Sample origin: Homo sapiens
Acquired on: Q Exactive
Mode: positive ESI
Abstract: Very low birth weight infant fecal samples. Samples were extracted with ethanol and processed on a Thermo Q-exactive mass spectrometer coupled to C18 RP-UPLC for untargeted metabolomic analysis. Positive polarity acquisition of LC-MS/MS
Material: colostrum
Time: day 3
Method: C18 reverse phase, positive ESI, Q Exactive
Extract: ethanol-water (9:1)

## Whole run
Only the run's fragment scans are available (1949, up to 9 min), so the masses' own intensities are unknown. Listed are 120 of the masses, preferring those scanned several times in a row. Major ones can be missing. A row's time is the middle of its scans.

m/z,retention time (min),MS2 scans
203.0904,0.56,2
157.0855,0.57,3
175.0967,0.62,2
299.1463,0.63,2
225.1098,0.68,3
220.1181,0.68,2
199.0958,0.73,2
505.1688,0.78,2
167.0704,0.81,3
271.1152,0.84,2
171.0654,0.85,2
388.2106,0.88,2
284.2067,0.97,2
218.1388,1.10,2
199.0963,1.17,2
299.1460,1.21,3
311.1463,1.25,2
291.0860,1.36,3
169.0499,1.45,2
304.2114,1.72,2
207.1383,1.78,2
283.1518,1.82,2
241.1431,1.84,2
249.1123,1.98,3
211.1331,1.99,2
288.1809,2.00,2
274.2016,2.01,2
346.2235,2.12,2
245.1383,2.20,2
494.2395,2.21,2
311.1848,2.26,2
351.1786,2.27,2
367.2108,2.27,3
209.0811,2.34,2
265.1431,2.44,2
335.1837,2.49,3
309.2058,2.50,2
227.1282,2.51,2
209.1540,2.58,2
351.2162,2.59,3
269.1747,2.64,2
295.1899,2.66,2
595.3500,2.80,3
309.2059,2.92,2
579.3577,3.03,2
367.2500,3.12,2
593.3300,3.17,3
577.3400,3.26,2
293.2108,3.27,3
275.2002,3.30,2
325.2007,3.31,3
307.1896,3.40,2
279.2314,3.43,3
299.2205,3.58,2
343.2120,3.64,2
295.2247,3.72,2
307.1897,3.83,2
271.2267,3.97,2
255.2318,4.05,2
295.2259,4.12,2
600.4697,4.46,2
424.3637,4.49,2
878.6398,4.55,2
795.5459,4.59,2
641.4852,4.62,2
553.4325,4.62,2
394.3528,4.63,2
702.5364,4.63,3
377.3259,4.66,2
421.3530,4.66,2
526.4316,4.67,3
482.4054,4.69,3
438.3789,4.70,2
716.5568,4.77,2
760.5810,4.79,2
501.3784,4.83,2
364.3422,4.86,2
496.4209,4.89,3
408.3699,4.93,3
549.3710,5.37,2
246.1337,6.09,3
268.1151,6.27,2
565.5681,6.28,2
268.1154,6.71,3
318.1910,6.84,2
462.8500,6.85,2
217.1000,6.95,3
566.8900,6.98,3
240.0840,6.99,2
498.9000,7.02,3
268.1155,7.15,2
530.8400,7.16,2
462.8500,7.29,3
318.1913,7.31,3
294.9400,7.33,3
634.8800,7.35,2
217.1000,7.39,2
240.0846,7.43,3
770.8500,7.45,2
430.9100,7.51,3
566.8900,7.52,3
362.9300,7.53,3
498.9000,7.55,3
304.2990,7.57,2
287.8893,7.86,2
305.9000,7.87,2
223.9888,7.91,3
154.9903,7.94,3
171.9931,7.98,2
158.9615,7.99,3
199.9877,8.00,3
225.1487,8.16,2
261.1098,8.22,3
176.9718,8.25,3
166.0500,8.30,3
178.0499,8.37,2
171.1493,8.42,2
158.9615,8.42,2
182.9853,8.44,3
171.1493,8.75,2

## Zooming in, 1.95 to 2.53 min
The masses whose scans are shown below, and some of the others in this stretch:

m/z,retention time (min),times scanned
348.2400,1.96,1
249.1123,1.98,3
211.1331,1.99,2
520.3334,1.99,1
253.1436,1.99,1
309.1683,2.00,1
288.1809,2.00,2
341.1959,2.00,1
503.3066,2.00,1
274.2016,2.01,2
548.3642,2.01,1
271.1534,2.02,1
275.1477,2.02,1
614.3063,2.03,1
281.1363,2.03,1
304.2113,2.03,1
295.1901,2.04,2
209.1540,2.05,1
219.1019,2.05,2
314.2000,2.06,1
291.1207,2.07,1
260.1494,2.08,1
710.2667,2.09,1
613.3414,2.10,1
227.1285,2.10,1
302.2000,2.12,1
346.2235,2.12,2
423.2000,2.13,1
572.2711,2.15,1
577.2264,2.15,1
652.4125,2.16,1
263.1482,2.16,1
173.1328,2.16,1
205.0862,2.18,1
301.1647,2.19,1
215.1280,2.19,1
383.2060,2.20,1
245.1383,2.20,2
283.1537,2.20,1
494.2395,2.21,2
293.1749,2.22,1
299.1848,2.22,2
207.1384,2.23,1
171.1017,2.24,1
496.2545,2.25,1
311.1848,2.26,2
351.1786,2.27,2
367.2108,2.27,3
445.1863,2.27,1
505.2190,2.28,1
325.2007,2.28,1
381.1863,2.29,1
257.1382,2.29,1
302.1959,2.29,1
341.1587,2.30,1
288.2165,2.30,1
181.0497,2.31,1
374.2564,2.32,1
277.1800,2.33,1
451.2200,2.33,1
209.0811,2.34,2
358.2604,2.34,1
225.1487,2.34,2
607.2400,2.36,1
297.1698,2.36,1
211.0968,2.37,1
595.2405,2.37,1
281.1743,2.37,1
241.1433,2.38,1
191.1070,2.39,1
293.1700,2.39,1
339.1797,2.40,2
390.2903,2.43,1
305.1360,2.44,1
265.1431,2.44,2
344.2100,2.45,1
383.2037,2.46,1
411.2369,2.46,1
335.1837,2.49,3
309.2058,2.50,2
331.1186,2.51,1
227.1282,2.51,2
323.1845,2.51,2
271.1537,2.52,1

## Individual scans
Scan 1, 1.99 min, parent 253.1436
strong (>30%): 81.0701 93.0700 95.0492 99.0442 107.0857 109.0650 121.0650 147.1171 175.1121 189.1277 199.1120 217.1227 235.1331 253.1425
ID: Fragments: 217.1227 C14H17O2+, 121.0650 C8H9O+. Ion formula C14H21O4+; adduct and structure open. Confidence 1.00.

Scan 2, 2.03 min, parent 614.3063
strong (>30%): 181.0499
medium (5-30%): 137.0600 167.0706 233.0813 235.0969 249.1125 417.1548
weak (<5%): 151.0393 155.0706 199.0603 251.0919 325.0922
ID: Tentative composition C26H48NO15+. A better scan would help confirm this. Confidence 0.63.

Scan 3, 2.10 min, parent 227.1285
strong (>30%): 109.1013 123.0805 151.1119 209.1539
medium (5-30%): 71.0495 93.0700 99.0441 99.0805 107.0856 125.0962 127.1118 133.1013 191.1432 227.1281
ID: Assigned product ions: 151.1119 C10H15O+, 109.1013 C8H13+, 99.0441 C5H7O2+, 71.0495 C4H7O+. Ion formula C12H19O4+; adduct and structure open. Possibly formed in the source. Confidence 1.00.

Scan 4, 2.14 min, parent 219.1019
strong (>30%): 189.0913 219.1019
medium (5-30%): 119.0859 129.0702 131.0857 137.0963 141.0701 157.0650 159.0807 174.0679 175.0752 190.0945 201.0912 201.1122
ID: Fragment formulas: 201.0912 C13H13O2+, 189.0913 C12H13O2+, 159.0807 C11H11O+. Ion formula C13H15O3+; adduct and structure open. Confidence 1.00.

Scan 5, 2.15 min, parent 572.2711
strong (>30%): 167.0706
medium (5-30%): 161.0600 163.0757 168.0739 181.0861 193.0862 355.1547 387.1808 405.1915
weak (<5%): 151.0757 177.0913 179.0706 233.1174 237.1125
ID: Assigned ions: 405.1915 C22H29O7+, 193.0862 C11H13O3+, 181.0861 C10H13O3+, 167.0706 C9H11O3+, 163.0757 C10H11O2+, 161.0600 C10H9O2+. Tentatively Ssioriside, COc1cc(CC(CO)C(COC2OCC(O)C(O)C2O)Cc2cc(OC)c(O)c(OC)c2)cc(OC)c1O or a related isomer (C27H38O12, [M+NH4]+). Confidence 0.69. Class: Lignan glycosides.

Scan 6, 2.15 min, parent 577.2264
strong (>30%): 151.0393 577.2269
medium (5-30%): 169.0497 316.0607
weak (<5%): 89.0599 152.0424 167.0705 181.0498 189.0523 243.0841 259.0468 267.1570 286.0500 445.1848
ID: Comes out with scan 5, and together they fit one molecule, C27H38O12, as [M+NH4]+ there and [M+Na]+ here. The ion is then C27H38NaO12+.
Candidates for C27H38O12 [M+Na]+, with the chance of each:
Ssioriside, COc1cc(CC(CO)C(COC2OCC(O)C(O)C2O)Cc2cc(OC)c(O)c(OC)c2)cc(OC)c1O, p=0.33
other, p=0.67

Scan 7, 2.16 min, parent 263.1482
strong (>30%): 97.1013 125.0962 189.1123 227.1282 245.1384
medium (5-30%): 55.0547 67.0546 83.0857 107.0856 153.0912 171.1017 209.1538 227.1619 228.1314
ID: Losses: H4O2 (two waters) to 227.1282, C3H6O2 (methyl acetate or propionic acid) to 189.1123. Level 3: C12H22O6 | [M+H]+ | MG 9:1;O2 or isomer. Only the carbons, unsaturation and extra oxygens of the chain are known. Belongs to monoacylglycerol.

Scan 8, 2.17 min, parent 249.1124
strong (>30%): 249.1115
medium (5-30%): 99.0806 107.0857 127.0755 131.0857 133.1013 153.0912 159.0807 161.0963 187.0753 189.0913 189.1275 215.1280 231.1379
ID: Peaks explained: 187.0753 C12H11O2+, 159.0807 C11H11O+, 131.0857 C10H11+, 99.0806 C6H11O+. Ion formula C14H17O4+; adduct and structure open. Confidence 0.99.

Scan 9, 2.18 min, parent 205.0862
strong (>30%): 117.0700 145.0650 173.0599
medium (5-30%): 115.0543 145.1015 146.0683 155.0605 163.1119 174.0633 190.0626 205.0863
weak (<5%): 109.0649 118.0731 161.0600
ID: Assigned ions: 173.0599 C11H9O2+, 145.0650 C10H9O+. Ion formula C12H13O3+; adduct and structure open. Confidence 1.00.

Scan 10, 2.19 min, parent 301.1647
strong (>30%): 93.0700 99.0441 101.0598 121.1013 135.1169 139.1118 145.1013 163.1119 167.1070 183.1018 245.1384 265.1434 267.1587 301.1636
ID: Peaks explained: 183.1018 C10H15O3+, 99.0441 C5H7O2+. Ion formula C15H25O6+; adduct and structure open. Confidence 0.99.

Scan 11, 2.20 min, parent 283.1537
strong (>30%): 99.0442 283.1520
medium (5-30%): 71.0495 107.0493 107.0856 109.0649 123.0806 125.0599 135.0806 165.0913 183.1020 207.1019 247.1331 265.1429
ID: Fragments: 265.1429 C15H21O4+, 207.1019 C12H15O3+, 99.0442 C5H7O2+, 71.0495 C4H7O+. Ion formula C15H23O5+; adduct and structure open. Confidence 0.99.

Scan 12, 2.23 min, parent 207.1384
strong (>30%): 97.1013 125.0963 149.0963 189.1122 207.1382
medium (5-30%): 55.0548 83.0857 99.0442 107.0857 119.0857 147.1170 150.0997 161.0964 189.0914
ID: Ion formula C13H19O2+; adduct and structure open. Confidence 1.00.

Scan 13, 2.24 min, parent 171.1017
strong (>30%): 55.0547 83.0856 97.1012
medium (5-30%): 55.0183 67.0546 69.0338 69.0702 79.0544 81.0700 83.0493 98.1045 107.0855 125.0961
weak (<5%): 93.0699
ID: Peaks explained: 107.0855 C8H11+, 97.1012 C7H13+, 83.0856 C6H11+, 81.0700 C6H9+, 79.0544 C6H7+, 55.0547 C4H7+. Ion formula C9H15O3+; adduct and structure open. Confidence 1.00. Class: Lactones.

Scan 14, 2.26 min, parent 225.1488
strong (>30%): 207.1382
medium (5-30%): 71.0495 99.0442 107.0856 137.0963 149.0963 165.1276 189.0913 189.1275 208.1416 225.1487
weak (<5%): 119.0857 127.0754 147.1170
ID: Assigned product ions: 207.1382 C13H19O2+, 189.1275 C13H17O+, 165.1276 C11H17O+, 137.0963 C9H13O+, 99.0442 C5H7O2+, 71.0495 C4H7O+. Ion formula C13H21O3+; adduct and structure open. Confidence 1.00.

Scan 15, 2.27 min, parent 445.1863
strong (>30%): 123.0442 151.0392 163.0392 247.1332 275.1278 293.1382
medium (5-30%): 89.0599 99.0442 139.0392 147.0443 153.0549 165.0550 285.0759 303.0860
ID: Fragments: 293.1382 C16H21O5+, 275.1278 C16H19O4+, 247.1332 C15H19O3+, 163.0392 C9H7O3+, 151.0392 C8H7O3+, 123.0442 C7H7O2+. Ion formula C24H29O8+; adduct and structure open. Confidence 0.97.

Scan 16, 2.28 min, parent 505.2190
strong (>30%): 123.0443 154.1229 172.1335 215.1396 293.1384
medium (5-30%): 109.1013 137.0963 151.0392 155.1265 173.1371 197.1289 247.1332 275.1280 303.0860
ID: Likely formula C25H32N2O9 ([M+H]+, ion C25H33N2O9+). A better scan would help confirm this. Confidence 0.88.
Candidates for C25H32N2O9 [M+H]+, with the chance of each:
CC(CCc1ccccc1)NCC(OC1OC(C(=O)O)C(O)C(O)C1O)c1ccc(O)c(C(N)=O)c1, p=0.43
other, p=0.57

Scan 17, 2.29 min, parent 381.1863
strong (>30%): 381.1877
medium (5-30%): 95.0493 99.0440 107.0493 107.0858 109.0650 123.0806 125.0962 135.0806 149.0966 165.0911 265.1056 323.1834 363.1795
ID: Assigned product ions: 363.1795 C18H28NaO6+, 109.0650 C7H9O+, 107.0858 C8H11+, 107.0493 C7H7O+, 99.0440 C5H7O2+, 95.0493 C6H7O+. Likely formula C18H30O7 ([M+Na]+, ion C18H30NaO7+). Confidence 0.83.

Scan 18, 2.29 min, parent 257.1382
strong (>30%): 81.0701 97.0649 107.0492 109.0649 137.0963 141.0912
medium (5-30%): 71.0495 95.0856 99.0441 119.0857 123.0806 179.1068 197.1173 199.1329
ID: Neutral losses: C2H4O2 to 197.1173, C6H10O5 to 95.0856. Likely formula C13H20O5 ([M+H]+, ion C13H21O5+). A better scan would help confirm this. Confidence 0.87.
Candidates for C13H20O5 [M+H]+, with the chance of each:
CC1CC(C)(C2OC(=O)C(C)C(O)C2C)OC1=O, p=0.10
other, p=0.90

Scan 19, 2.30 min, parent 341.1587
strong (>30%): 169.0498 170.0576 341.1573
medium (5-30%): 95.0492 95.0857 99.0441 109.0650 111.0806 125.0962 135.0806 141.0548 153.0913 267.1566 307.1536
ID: Tentative composition C15H26NaO7+. Another ion of the same compound would help confirm this. Confidence 0.68.

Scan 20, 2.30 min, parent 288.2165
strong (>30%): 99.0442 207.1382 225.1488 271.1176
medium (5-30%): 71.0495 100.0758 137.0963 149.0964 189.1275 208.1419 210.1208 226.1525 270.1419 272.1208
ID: Peaks explained: 225.1488 C13H21O3+, 207.1382 C13H19O2+, 99.0442 C5H7O2+. Likely formula C15H26O4 ([M+NH4]+, ion C15H30NO4+). Confidence 0.80.

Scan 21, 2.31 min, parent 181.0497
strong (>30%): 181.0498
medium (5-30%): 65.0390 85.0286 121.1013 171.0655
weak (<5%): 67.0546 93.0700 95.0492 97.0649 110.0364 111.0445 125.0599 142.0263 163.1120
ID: Neutral losses: C3H2O3 to 95.0492. Fragments: 97.0649 C6H9O+, 95.0492 C6H7O+, 93.0700 C7H9+, 85.0286 C4H5O2+, 67.0546 C5H7+, 65.0390 C5H5+. [M+H-H2O]+ of C9H10O5; best candidate, uncertain: Syringic acid, COc1cc(C(=O)O)cc(OC)c1O. Confidence 0.56.
Candidates for C9H10O5 [M+H-H2O]+, with the chance of each:
Syringic acid, COc1cc(C(=O)O)cc(OC)c1O, p=0.56
3-Hydroxy-4,5-dimethoxybenzoic acid, COc1cc(C(=O)O)cc(O)c1OC, p=0.05
other, p=0.39

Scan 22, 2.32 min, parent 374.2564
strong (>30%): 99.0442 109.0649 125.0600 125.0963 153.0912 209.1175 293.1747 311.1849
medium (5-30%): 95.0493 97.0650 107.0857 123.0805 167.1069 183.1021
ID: Peaks explained: 311.1849 C17H27O5+, 293.1747 C17H25O4+, 153.0912 C9H13O2+, 125.0600 C7H9O2+, 109.0649 C7H9O+, 99.0442 C5H7O2+. Likely formula C19H32O6 ([M+NH4]+, ion C19H36NO6+). Confidence 0.86.

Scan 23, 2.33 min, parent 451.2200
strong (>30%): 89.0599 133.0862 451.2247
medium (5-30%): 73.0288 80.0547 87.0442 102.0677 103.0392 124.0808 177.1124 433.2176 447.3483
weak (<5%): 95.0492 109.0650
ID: Fragments with one fitting formula: 103.0392 C4H7O3+, 89.0599 C4H9O2+, 87.0442 C4H7O2+, 73.0288 C3H5O2+. Commonly read as 89.0599 (polyethylene glycol unit), though other structures fit. Candidate ion formulas, none certain: C20H35O11+ 0.12. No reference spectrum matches.

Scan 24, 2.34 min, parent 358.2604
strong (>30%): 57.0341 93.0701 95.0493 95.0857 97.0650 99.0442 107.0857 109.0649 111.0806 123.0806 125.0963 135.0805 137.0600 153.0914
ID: Tentative composition C19H36NO5+. A better scan would help confirm this. Confidence 0.77.

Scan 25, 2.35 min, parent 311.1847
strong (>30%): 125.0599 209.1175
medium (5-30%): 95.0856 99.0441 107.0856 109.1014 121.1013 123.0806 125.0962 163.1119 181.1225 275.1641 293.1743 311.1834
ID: Ion formula C17H27O5+; adduct and structure open. Another ion of the same compound would help confirm this. Confidence 0.96.

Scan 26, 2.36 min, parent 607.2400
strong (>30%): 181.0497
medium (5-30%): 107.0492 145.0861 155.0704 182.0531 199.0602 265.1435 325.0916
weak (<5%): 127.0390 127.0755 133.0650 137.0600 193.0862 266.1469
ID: Peaks explained: 265.1435 C15H21O4+, 181.0497 C9H9O4+, 145.0861 C7H13O3+, 107.0492 C7H7O+. Ion formula C30H39O13+; adduct and structure open. Confidence 0.98.

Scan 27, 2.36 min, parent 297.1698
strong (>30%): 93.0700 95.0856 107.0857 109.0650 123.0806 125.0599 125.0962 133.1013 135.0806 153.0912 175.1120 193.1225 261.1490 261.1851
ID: Neutral losses: 2 H2O to 261.1490. Assigned product ions: 175.1120 C12H15O+, 153.0912 C9H13O2+, 125.0599 C7H9O2+, 95.0856 C7H11+. Likely formula C16H24O5 ([M+H]+, ion C16H25O5+). Confidence 0.72.

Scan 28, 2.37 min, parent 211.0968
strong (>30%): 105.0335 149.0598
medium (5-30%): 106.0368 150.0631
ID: Fragments: 149.0598 C9H9O2+, 105.0335 C7H5O+. Tentatively 2-(2-Hydroxyethoxy)ethyl benzoate, O=C(OCCOCCO)c1ccccc1 or a related isomer (C11H14O4, [M+H]+). Confidence 0.52. Class: Benzene and substituted derivatives.
Candidates for C11H14O4 [M+H]+, with the chance of each:
2-(2-Hydroxyethoxy)ethyl benzoate, O=C(OCCOCCO)c1ccccc1, p=0.44
other, p=0.56

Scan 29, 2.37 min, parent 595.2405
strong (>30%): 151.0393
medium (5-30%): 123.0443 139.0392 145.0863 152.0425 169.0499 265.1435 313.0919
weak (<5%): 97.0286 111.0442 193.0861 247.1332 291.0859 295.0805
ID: Tentative composition C29H39O13+. Confidence 0.81.

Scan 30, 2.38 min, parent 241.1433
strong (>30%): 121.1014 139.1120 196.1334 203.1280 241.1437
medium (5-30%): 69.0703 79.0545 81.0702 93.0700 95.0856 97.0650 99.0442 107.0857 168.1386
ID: Neutral losses: C6H10O4 to 95.0856. Fragments: 203.1280 C10H19O4+, 139.1120 C9H15O+. Tentative composition C13H21O4+. Confidence 0.87.
Candidates for C13H20O4 [M+H]+, with the chance of each:
bis(prop-2-enyl) heptanedioate, C=CCOC(=O)CCCCCC(=O)OCC=C, p=0.04
C#CCOC(=O)CCCCCCCCC(=O)O (in silico), p=0.03
9-acetyloxynona-2,7-dienyl acetate, CC(=O)OCC=CCCCC=CCOC(C)=O, p=0.03
other, p=0.90

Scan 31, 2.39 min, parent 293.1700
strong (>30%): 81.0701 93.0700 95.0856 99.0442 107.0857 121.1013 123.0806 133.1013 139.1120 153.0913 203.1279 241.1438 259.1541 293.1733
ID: Tentative composition C15H26NaO4+. Possibly formed in the source. Confidence 0.73.

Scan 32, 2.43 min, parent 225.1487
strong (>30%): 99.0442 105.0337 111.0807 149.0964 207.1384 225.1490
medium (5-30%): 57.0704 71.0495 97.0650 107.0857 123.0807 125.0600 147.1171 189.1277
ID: Assigned ions: 207.1384 C13H19O2+, 189.1277 C13H17O+, 125.0600 C7H9O2+, 111.0807 C7H11O+, 105.0337 C7H5O+, 99.0442 C5H7O2+. Ion formula C13H21O3+; adduct and structure open. Confidence 1.00.

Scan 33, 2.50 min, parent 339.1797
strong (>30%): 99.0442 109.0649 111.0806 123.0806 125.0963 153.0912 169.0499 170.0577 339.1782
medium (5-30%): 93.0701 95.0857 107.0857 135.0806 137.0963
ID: Assigned ions: 169.0499 C8H9O4+, 109.0649 C7H9O+, 99.0442 C5H7O2+. Tentative composition C18H27O6+. Confidence 0.86.

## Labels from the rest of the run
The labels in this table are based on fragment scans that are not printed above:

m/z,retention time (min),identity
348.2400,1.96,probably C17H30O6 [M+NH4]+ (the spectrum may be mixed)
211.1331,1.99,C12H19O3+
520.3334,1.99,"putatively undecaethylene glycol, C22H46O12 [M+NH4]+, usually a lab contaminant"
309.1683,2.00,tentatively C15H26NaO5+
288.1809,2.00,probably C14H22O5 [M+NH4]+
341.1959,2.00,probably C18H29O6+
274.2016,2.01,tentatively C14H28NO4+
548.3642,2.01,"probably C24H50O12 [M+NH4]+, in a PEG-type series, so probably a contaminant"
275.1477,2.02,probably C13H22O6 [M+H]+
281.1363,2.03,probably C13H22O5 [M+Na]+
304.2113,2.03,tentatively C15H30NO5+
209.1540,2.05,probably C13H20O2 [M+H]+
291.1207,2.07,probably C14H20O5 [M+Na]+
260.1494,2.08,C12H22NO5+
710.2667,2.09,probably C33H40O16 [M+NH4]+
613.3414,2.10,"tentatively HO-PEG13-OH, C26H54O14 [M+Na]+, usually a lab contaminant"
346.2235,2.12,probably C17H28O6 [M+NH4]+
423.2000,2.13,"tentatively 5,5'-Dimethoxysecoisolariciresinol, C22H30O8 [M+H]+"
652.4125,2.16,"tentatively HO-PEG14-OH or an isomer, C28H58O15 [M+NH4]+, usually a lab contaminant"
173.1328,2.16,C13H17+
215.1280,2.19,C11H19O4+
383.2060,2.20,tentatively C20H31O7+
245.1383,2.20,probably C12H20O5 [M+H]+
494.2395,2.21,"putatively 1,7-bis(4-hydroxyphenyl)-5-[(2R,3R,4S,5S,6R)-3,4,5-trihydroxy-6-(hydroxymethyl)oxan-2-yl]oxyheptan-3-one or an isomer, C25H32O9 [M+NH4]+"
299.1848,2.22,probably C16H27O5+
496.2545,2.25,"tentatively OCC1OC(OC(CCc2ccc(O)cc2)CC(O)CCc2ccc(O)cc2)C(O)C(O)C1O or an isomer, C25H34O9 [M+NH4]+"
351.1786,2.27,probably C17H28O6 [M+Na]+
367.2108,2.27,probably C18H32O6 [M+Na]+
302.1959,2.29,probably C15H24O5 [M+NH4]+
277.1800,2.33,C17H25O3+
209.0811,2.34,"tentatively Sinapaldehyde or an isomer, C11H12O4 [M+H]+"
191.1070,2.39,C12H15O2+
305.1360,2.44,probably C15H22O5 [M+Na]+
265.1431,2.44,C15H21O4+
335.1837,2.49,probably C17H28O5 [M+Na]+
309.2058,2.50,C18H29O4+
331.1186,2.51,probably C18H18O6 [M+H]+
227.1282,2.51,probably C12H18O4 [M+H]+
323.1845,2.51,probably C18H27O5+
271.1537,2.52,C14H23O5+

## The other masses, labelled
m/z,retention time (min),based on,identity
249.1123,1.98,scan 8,C14H17O4+
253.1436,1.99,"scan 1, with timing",probably [M+H-H2O]+ of the molecule that gives 288.1809 (C14H22O5)
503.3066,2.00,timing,"probably [M+H]+ of the molecule that gives 520.3334 (putatively undecaethylene glycol), usually a lab contaminant"
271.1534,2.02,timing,probably [M+H]+ of the molecule that gives 288.1809 (C14H22O5)
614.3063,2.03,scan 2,tentatively C26H48NO15+
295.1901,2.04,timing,probably [M+H-2H2O]+ of the molecule that gives 348.2400 (C17H30O6)
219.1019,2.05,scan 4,C13H15O3+
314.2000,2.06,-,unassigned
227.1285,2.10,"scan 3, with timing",probably [M+H-2H2O]+ of the molecule that gives 263.1482 (tentatively MG 9:1;O2 or an isomer)
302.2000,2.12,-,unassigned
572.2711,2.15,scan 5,"tentatively Ssioriside or an isomer, C27H38O12 [M+NH4]+"
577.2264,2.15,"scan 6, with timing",probably [M+Na]+ of the molecule that gives 572.2711 (tentatively Ssioriside or an isomer)
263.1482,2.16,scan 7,"tentatively MG 9:1;O2 or an isomer, C12H22O6 [M+H]+"
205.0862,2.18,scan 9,C12H13O3+
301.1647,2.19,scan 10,C15H25O6+
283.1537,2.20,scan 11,C15H23O5+
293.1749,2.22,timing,probably [M+H-2H2O]+ of the molecule that gives 351.1786 (C17H28O6)
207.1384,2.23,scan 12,C13H19O2+
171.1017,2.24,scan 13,C9H15O3+
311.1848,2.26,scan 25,probably C17H27O5+
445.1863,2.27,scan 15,C24H29O8+
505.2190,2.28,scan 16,probably C25H32N2O9 [M+H]+
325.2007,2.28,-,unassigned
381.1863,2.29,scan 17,probably C18H30O7 [M+Na]+
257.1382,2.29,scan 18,probably C13H20O5 [M+H]+
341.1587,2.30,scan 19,tentatively C15H26NaO7+
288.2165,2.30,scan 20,probably C15H26O4 [M+NH4]+
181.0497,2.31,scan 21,"tentatively Syringic acid, C9H10O5 [M+H-H2O]+"
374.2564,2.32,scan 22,probably C19H32O6 [M+NH4]+
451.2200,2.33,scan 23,unassigned
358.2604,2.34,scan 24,tentatively C19H36NO5+
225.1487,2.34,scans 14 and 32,C13H21O3+
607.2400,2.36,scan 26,C30H39O13+
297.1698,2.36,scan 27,probably C16H24O5 [M+H]+
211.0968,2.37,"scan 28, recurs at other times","tentatively 2-(2-Hydroxyethoxy)ethyl benzoate or an isomer, C11H14O4 [M+H]+, usually a lab contaminant (perhaps background, or a peak's tail)"
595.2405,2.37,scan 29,tentatively C29H39O13+
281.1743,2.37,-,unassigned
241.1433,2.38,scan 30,tentatively C13H21O4+
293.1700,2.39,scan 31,tentatively C15H26NaO4+
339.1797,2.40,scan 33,tentatively C18H27O6+
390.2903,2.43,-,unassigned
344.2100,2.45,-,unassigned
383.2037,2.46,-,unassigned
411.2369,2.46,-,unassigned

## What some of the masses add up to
- At 1.96 min, 2 masses probably come from one molecule, C17H30O6: 348.2400 [M+NH4]+ and 295.1901 [M+H-2H2O]+.
- At 1.99 min, 2 masses probably come from one molecule, putatively undecaethylene glycol (C22H46O12), usually a lab contaminant: 520.3334 [M+NH4]+ and 503.3066 [M+H]+.
- At 2.00 min, 3 masses probably come from one molecule, C14H22O5: 288.1809 [M+NH4]+, 271.1534 [M+H]+ and 253.1436 [M+H-H2O]+.
- At 2.15 min, 2 masses probably come from one molecule, tentatively Ssioriside or an isomer (C27H38O12): 572.2711 [M+NH4]+ and 577.2264 [M+Na]+.
- At 2.16 min, 2 masses probably come from one molecule, tentatively MG 9:1;O2 or an isomer (C12H22O6): 263.1482 [M+H]+ and 227.1285 [M+H-2H2O]+.
- At 2.27 min, 2 masses probably come from one molecule, C17H28O6: 351.1786 [M+Na]+ and 293.1749 [M+H-2H2O]+.